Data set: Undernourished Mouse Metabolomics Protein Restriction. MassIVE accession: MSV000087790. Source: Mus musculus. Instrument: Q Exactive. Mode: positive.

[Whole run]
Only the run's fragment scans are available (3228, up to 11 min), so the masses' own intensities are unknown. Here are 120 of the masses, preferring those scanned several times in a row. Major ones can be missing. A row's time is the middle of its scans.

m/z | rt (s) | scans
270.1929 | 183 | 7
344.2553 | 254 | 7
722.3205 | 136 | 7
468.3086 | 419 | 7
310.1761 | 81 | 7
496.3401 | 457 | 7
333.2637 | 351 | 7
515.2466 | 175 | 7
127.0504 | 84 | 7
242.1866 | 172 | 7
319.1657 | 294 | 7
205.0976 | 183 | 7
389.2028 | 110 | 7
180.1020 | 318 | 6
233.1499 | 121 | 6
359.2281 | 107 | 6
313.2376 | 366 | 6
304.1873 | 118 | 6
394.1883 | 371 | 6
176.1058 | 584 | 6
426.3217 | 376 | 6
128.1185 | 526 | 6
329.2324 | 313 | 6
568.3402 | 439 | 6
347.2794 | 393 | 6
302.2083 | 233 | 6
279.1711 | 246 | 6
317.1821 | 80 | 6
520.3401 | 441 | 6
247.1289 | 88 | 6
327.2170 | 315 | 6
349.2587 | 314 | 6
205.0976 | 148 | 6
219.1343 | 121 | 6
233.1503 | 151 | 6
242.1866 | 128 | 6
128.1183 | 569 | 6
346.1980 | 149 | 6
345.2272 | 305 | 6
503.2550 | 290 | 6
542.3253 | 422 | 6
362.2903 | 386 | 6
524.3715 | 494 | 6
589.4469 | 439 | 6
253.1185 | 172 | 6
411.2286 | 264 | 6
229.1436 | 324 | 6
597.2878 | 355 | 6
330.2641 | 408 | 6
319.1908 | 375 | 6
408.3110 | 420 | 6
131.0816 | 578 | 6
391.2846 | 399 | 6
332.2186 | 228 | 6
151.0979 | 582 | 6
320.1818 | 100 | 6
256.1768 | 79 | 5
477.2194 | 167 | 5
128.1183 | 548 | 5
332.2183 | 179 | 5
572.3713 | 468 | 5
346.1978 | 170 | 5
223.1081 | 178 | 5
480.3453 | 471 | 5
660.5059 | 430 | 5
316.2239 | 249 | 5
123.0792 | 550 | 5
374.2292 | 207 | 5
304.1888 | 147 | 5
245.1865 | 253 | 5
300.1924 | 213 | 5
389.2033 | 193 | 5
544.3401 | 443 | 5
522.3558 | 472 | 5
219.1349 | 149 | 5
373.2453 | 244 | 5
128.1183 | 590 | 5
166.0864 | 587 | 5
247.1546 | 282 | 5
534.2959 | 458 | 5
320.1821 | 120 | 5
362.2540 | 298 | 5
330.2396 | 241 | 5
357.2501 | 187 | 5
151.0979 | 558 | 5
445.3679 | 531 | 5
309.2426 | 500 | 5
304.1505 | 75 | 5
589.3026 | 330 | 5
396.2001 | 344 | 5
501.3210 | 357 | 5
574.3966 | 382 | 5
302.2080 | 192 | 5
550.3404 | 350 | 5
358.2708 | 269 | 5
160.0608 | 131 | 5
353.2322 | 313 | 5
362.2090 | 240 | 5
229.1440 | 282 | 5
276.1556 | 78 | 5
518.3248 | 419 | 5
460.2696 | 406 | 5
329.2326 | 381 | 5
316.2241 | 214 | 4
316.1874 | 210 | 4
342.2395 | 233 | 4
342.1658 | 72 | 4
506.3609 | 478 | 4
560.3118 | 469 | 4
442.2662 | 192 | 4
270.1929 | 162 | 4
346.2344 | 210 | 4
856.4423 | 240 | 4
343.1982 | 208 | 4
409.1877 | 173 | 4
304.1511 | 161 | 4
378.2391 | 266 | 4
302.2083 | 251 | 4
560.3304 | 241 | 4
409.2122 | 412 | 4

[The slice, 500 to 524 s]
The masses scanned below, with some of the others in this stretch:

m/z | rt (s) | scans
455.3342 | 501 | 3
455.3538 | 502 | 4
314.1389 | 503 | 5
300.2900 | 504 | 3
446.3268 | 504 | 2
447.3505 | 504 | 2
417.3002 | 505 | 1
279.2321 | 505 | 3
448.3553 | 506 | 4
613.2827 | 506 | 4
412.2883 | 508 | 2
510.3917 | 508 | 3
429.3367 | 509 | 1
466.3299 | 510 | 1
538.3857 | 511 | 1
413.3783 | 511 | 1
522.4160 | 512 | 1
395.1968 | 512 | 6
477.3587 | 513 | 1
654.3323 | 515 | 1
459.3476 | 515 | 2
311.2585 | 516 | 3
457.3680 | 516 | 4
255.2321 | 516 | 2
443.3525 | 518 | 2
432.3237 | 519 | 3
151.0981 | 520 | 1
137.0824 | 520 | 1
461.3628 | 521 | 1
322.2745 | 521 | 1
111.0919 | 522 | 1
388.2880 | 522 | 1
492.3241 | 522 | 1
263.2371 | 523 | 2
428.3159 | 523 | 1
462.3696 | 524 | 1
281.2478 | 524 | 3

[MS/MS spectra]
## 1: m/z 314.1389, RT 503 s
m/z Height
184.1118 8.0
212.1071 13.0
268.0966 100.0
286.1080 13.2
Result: [M+H]+ of C18H19NO4; best candidate, uncertain: Coumarin 314, CCOC(=O)c1cc2cc3c4c(c2oc1=O)CCCN4CCC3. (p = 0.52). Likely class: Coumarins and derivatives.
Annotated peaks: m/z 286.1080 C16H16NO4+ (C2H4 lost); m/z 268.0966 C16H14NO3+ (C2H6O lost); m/z 212.1071 C14H14NO+; m/z 184.1118 C13H14N+
Ranked candidates for C18H19NO4 [M+H]+: 52% Coumarin 314, CCOC(=O)c1cc2cc3c4c(c2oc1=O)CCCN4CCC3; 48% something else

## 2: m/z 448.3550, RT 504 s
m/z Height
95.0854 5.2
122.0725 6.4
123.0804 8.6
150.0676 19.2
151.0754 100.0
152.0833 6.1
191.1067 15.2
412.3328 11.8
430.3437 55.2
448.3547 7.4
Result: Neutral losses: H2O to 430.3437, 2 H2O to 412.3328. Tentative formulas, best first: C26H46N3O3+ 0.60. The first would be C26H45N3O3 as [M+H]+. If C26H46N3O3+: assigned product ions: 430.3437 C26H44N3O2+, 412.3328 C26H42N3O+, 191.1067 C12H15O2+, 151.0754 C9H11O2+, 123.0804 C8H11O+, 95.0854 C7H11+. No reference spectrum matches.

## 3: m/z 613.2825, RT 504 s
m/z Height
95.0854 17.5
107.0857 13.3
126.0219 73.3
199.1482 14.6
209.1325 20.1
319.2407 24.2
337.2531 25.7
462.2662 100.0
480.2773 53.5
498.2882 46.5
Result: Tentatively 3-Sulfocholyltaurine, CC(CCC(=O)NCCS(=O)(=O)O)C1CCC2C3C(O)CC4CC(OS(=O)(=O)O)CCC4(C)C3CC(O)C12C or a related isomer (C26H45NO10S2, [M+NH4]+). (p = 0.52). Likely class: Steroids and steroid derivatives.
Annotated peaks: m/z 319.2407 C16H35N2O2S+; m/z 199.1482 C15H19+; m/z 126.0219 C2H8NO3S+; m/z 107.0857 C8H11+; m/z 95.0854 C7H11+
Ranked candidates for C26H45NO10S2 [M+NH4]+: 26% 3-Sulfocholyltaurine, CC(CCC(=O)NCCS(=O)(=O)O)C1CCC2C3C(O)CC4CC(OS(=O)(=O)O)CCC4(C)C3CC(O)C12C; 16% CC(CCC(=O)NCCS(=O)(=O)O)C1CCC2C3C(OS(=O)(=O)O)CC4CC(O)CCC4(C)C3CC(O)C12C; 58% something else

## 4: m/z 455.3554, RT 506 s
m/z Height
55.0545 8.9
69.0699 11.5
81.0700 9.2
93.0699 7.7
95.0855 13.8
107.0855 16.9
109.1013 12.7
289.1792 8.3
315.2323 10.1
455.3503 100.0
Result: Small ions: 109.1013 C8H13+, 107.0855 C8H11+, 95.0855 C7H11+, 93.0699 C7H9+, 81.0700 C6H9+, 69.0699 C5H9+, 55.0545 C4H7+. Tentative formulas, best first: C27H51O3S+ 0.40. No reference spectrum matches.

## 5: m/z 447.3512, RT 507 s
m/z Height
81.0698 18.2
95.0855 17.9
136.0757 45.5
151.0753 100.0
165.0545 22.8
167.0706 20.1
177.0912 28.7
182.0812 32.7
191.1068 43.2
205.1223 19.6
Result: Small ions: 167.0706 C9H11O3+, 136.0757 C8H10NO+, 95.0855 C7H11+, 81.0698 C6H9+. Formula: undetermined. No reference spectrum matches.

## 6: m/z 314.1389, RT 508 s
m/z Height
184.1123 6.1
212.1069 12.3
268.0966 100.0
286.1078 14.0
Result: [M+H]+ of C18H19NO4; best candidate, uncertain: Coumarin 314, CCOC(=O)c1cc2cc3c4c(c2oc1=O)CCCN4CCC3. (p = 0.52). Likely class: Coumarins and derivatives.
Annotated peaks: m/z 286.1078 C16H16NO4+ (C2H4 lost); m/z 268.0966 C16H14NO3+ (C2H6O lost); m/z 212.1069 C14H14NO+; m/z 184.1123 C13H14N+
Ranked candidates for C18H19NO4 [M+H]+: 52% Coumarin 314, CCOC(=O)c1cc2cc3c4c(c2oc1=O)CCCN4CCC3; 48% something else

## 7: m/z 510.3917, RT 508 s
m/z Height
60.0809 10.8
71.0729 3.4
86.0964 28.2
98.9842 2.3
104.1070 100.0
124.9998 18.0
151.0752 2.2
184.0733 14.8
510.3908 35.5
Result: Likely formula C26H56NO6P ([M+H]+, ion C26H57NO6P+). (p = 0.91). Likely class: Glycerophospholipids.
Annotated peaks: m/z 510.3908 C26H57NO6P+ (precursor); m/z 184.0733 C5H15NO4P+; m/z 124.9998 C2H6O4P+; m/z 104.1070 C5H14NO+; m/z 86.0964 C5H12N+; m/z 60.0809 C3H10N+

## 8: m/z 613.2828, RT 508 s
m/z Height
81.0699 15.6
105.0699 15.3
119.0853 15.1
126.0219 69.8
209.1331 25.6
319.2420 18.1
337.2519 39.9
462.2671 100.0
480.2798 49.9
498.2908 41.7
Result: Composition C26H49N2O10S2+; not identified further. (p = 0.97). Likely class: Steroids and steroid derivatives.
Annotated peaks: m/z 498.2908 C23H48NO6S2+; m/z 209.1331 C16H17+; m/z 126.0219 C2H8NO3S+; m/z 119.0853 C9H11+; m/z 105.0699 C8H9+; m/z 81.0699 C6H9+

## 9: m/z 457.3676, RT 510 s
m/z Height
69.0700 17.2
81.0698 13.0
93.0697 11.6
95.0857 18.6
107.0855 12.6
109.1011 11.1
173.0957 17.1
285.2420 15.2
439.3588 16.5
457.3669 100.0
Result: Small ions: 109.1011 C8H13+, 107.0855 C8H11+, 95.0857 C7H11+, 93.0697 C7H9+, 81.0698 C6H9+, 69.0700 C5H9+. Formula: undetermined. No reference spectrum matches.

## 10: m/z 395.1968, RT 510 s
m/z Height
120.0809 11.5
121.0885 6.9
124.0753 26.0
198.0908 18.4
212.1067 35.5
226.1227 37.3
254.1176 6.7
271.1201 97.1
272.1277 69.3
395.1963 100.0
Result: Tentative formulas, best first: C23H27N2O4+ 0.86. The first would be C23H26N2O4 as [M+H]+. If C23H27N2O4+: assigned product ions: 272.1277 C16H18NO3+, 254.1176 C16H16NO2+, 226.1227 C15H16NO+, 212.1067 C14H14NO+, 198.0908 C13H12NO+, 124.0753 C7H10NO+, 120.0809 C8H10N+. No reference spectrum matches.

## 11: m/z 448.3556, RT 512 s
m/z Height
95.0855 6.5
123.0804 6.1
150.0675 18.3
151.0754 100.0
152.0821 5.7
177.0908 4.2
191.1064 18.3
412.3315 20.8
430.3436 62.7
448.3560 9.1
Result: Neutral losses: H2O to 430.3436. Tentative formulas, best first: C26H46N3O3+ 0.56. The first would be C26H45N3O3 as [M+H]+. If C26H46N3O3+: fragment formulas: 430.3436 C26H44N3O2+, 412.3315 C26H42N3O+, 191.1064 C12H15O2+, 177.0908 C11H13O2+, 152.0821 C7H10N3O+, 151.0754 C9H11O2+, 123.0804 C8H11O+, 95.0855 C7H11+. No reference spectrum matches.

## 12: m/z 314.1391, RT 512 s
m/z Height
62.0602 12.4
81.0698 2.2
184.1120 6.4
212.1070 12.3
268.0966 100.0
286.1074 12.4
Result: [M+H]+ of C18H19NO4; best candidate, uncertain: Coumarin 314, CCOC(=O)c1cc2cc3c4c(c2oc1=O)CCCN4CCC3. (p = 0.52). Likely class: Coumarins and derivatives.
Annotated peaks: m/z 286.1074 C16H16NO4+ (C2H4 lost); m/z 268.0966 C16H14NO3+ (C2H6O lost); m/z 212.1070 C14H14NO+; m/z 184.1120 C13H14N+; m/z 62.0602 C2H8NO+
Ranked candidates for C18H19NO4 [M+H]+: 52% Coumarin 314, CCOC(=O)c1cc2cc3c4c(c2oc1=O)CCCN4CCC3; 48% something else

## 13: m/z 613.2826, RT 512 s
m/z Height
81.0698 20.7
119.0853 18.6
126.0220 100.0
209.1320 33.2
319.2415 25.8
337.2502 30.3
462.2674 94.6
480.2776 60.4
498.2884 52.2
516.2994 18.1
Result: Tentatively 3-Sulfocholyltaurine, CC(CCC(=O)NCCS(=O)(=O)O)C1CCC2C3C(O)CC4CC(OS(=O)(=O)O)CCC4(C)C3CC(O)C12C or a related isomer (C26H45NO10S2, [M+NH4]+). (p = 0.52). Likely class: Steroids and steroid derivatives.
Annotated peaks: m/z 516.2994 C26H46NO7S+ (H3NO3S lost); m/z 126.0220 C2H8NO3S+; m/z 119.0853 C9H11+; m/z 81.0698 C6H9+
Ranked candidates for C26H45NO10S2 [M+NH4]+: 26% 3-Sulfocholyltaurine, CC(CCC(=O)NCCS(=O)(=O)O)C1CCC2C3C(O)CC4CC(OS(=O)(=O)O)CCC4(C)C3CC(O)C12C; 16% CC(CCC(=O)NCCS(=O)(=O)O)C1CCC2C3C(OS(=O)(=O)O)CC4CC(O)CCC4(C)C3CC(O)C12C; 58% something else

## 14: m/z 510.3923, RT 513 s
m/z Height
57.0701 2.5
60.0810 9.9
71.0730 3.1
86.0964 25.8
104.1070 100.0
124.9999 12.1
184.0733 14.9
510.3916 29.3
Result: Likely formula C26H56NO6P ([M+H]+, ion C26H57NO6P+). (p = 0.91). Likely class: Glycerophospholipids.
Annotated peaks: m/z 510.3916 C26H57NO6P+ (precursor); m/z 184.0733 C5H15NO4P+; m/z 124.9999 C2H6O4P+; m/z 104.1070 C5H14NO+; m/z 86.0964 C5H12N+; m/z 60.0810 C3H10N+

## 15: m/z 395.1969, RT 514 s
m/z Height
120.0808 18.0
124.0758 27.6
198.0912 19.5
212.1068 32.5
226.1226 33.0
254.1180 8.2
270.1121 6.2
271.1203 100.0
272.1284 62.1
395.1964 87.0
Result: Tentative formulas, best first: C23H27N2O4+ 0.86. The first would be C23H26N2O4 as [M+H]+. If C23H27N2O4+: assigned ions: 272.1284 C16H18NO3+, 270.1121 C16H16NO3+, 254.1180 C16H16NO2+, 226.1226 C15H16NO+, 212.1068 C14H14NO+, 198.0912 C13H12NO+, 124.0758 C7H10NO+, 120.0808 C8H10N+. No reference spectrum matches.

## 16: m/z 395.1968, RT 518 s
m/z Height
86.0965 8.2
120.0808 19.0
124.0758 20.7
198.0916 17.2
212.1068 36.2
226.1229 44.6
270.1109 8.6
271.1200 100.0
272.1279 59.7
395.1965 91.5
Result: Tentative formulas, best first: C23H27N2O4+ 0.85. The first would be C23H26N2O4 as [M+H]+. If C23H27N2O4+: fragment formulas: 272.1279 C16H18NO3+, 226.1229 C15H16NO+, 212.1068 C14H14NO+, 198.0916 C13H12NO+, 124.0758 C7H10NO+, 120.0808 C8H10N+, 86.0965 C5H12N+. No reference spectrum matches.

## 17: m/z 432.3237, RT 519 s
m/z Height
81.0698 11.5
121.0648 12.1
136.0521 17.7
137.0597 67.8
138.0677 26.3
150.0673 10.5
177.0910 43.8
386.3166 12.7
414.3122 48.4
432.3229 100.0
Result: Neutral losses: H2O to 414.3122. Tentative formulas, best first: C25H42N3O3+ 0.66. The first would be C25H41N3O3 as [M+H]+. If C25H42N3O3+: fragments: 414.3122 C25H40N3O2+, 386.3166 C24H40N3O+, 177.0910 C11H13O2+, 137.0597 C8H9O2+, 121.0648 C8H9O+, 81.0698 C6H9+. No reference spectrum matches.

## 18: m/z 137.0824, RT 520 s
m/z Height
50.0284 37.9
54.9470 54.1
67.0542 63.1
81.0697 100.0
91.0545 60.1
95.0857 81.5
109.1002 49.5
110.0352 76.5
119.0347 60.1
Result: Ion formula probably C6H9N4+. This scan alone may not settle the call.

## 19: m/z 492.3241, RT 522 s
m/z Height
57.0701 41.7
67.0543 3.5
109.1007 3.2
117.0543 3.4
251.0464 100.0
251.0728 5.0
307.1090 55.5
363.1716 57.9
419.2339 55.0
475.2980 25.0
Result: [M+NH4]+ of C28H43O4P; best candidate, uncertain: bis(2,4-ditert-butylphenyl) hydrogen phosphate, CC(C)(C)c1ccc(OP(=O)(O)Oc2ccc(C(C)(C)C)cc2C(C)(C)C)c(C(C)(C)C)c1. (p = 0.62). Likely class: Organic phosphoric acids and derivatives.
Annotated peaks: m/z 475.2980 C28H44O4P+ (NH3 lost); m/z 419.2339 C24H36O4P+ (C4H11N lost); m/z 363.1716 C20H28O4P+; m/z 307.1090 C16H20O4P+; m/z 251.0464 C12H12O4P+; m/z 57.0701 C4H9+
Ranked candidates for C28H43O4P [M+NH4]+: 62% bis(2,4-ditert-butylphenyl) hydrogen phosphate, CC(C)(C)c1ccc(OP(=O)(O)Oc2ccc(C(C)(C)C)cc2C(C)(C)C)c(C(C)(C)C)c1; 4% bis(2,6-ditert-butylphenyl) hydrogen phosphate, CC(C)(C)c1cccc(C(C)(C)C)c1OP(=O)(O)Oc1c(C(C)(C)C)cccc1C(C)(C)C; 3% bis(3,5-ditert-butylphenyl) hydrogen phosphate, CC(C)(C)c1cc(OP(=O)(O)Oc2cc(C(C)(C)C)cc(C(C)(C)C)c2)cc(C(C)(C)C)c1; 31% something else

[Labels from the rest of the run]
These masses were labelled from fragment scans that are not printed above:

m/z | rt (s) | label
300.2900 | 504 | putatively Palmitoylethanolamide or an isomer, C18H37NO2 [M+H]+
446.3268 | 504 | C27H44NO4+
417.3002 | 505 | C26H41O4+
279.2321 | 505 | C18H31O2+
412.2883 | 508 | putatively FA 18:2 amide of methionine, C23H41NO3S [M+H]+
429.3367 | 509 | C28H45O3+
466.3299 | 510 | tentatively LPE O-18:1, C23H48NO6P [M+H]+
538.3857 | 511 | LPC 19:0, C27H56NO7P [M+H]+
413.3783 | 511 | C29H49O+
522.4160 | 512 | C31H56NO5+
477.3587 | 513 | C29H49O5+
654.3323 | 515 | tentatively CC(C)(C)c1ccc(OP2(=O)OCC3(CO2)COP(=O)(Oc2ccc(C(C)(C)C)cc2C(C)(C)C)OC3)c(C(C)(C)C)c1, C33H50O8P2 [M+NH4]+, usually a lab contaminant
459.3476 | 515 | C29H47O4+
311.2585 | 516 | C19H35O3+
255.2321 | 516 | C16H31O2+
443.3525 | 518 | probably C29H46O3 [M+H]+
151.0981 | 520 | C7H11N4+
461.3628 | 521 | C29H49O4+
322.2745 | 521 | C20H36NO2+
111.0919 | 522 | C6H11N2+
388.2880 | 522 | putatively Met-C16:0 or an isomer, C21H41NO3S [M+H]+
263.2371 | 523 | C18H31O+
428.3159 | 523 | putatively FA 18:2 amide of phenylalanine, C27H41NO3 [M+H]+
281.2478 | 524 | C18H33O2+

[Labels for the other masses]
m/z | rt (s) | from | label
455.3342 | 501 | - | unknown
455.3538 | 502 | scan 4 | unknown
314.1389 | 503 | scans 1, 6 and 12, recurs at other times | tentatively Coumarin 314, C18H19NO4 [M+H]+, usually a lab contaminant (perhaps background, or a peak's tail)
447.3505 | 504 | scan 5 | unknown
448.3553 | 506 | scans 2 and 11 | unknown
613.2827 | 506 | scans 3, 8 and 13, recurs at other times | tentatively 3-Sulfocholyltaurine or an isomer, C26H45NO10S2 [M+NH4]+ (perhaps background, or a peak's tail)
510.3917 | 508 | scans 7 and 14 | probably C26H56NO6P [M+H]+
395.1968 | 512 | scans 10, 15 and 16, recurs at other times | unknown (perhaps background, or a peak's tail)
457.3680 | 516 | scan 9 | unknown
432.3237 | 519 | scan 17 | unknown
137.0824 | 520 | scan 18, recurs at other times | tentatively C6H9N4+ (perhaps background, or a peak's tail)
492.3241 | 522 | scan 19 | tentatively bis(2,4-ditert-butylphenyl) hydrogen phosphate, C28H43O4P [M+NH4]+, usually a lab contaminant
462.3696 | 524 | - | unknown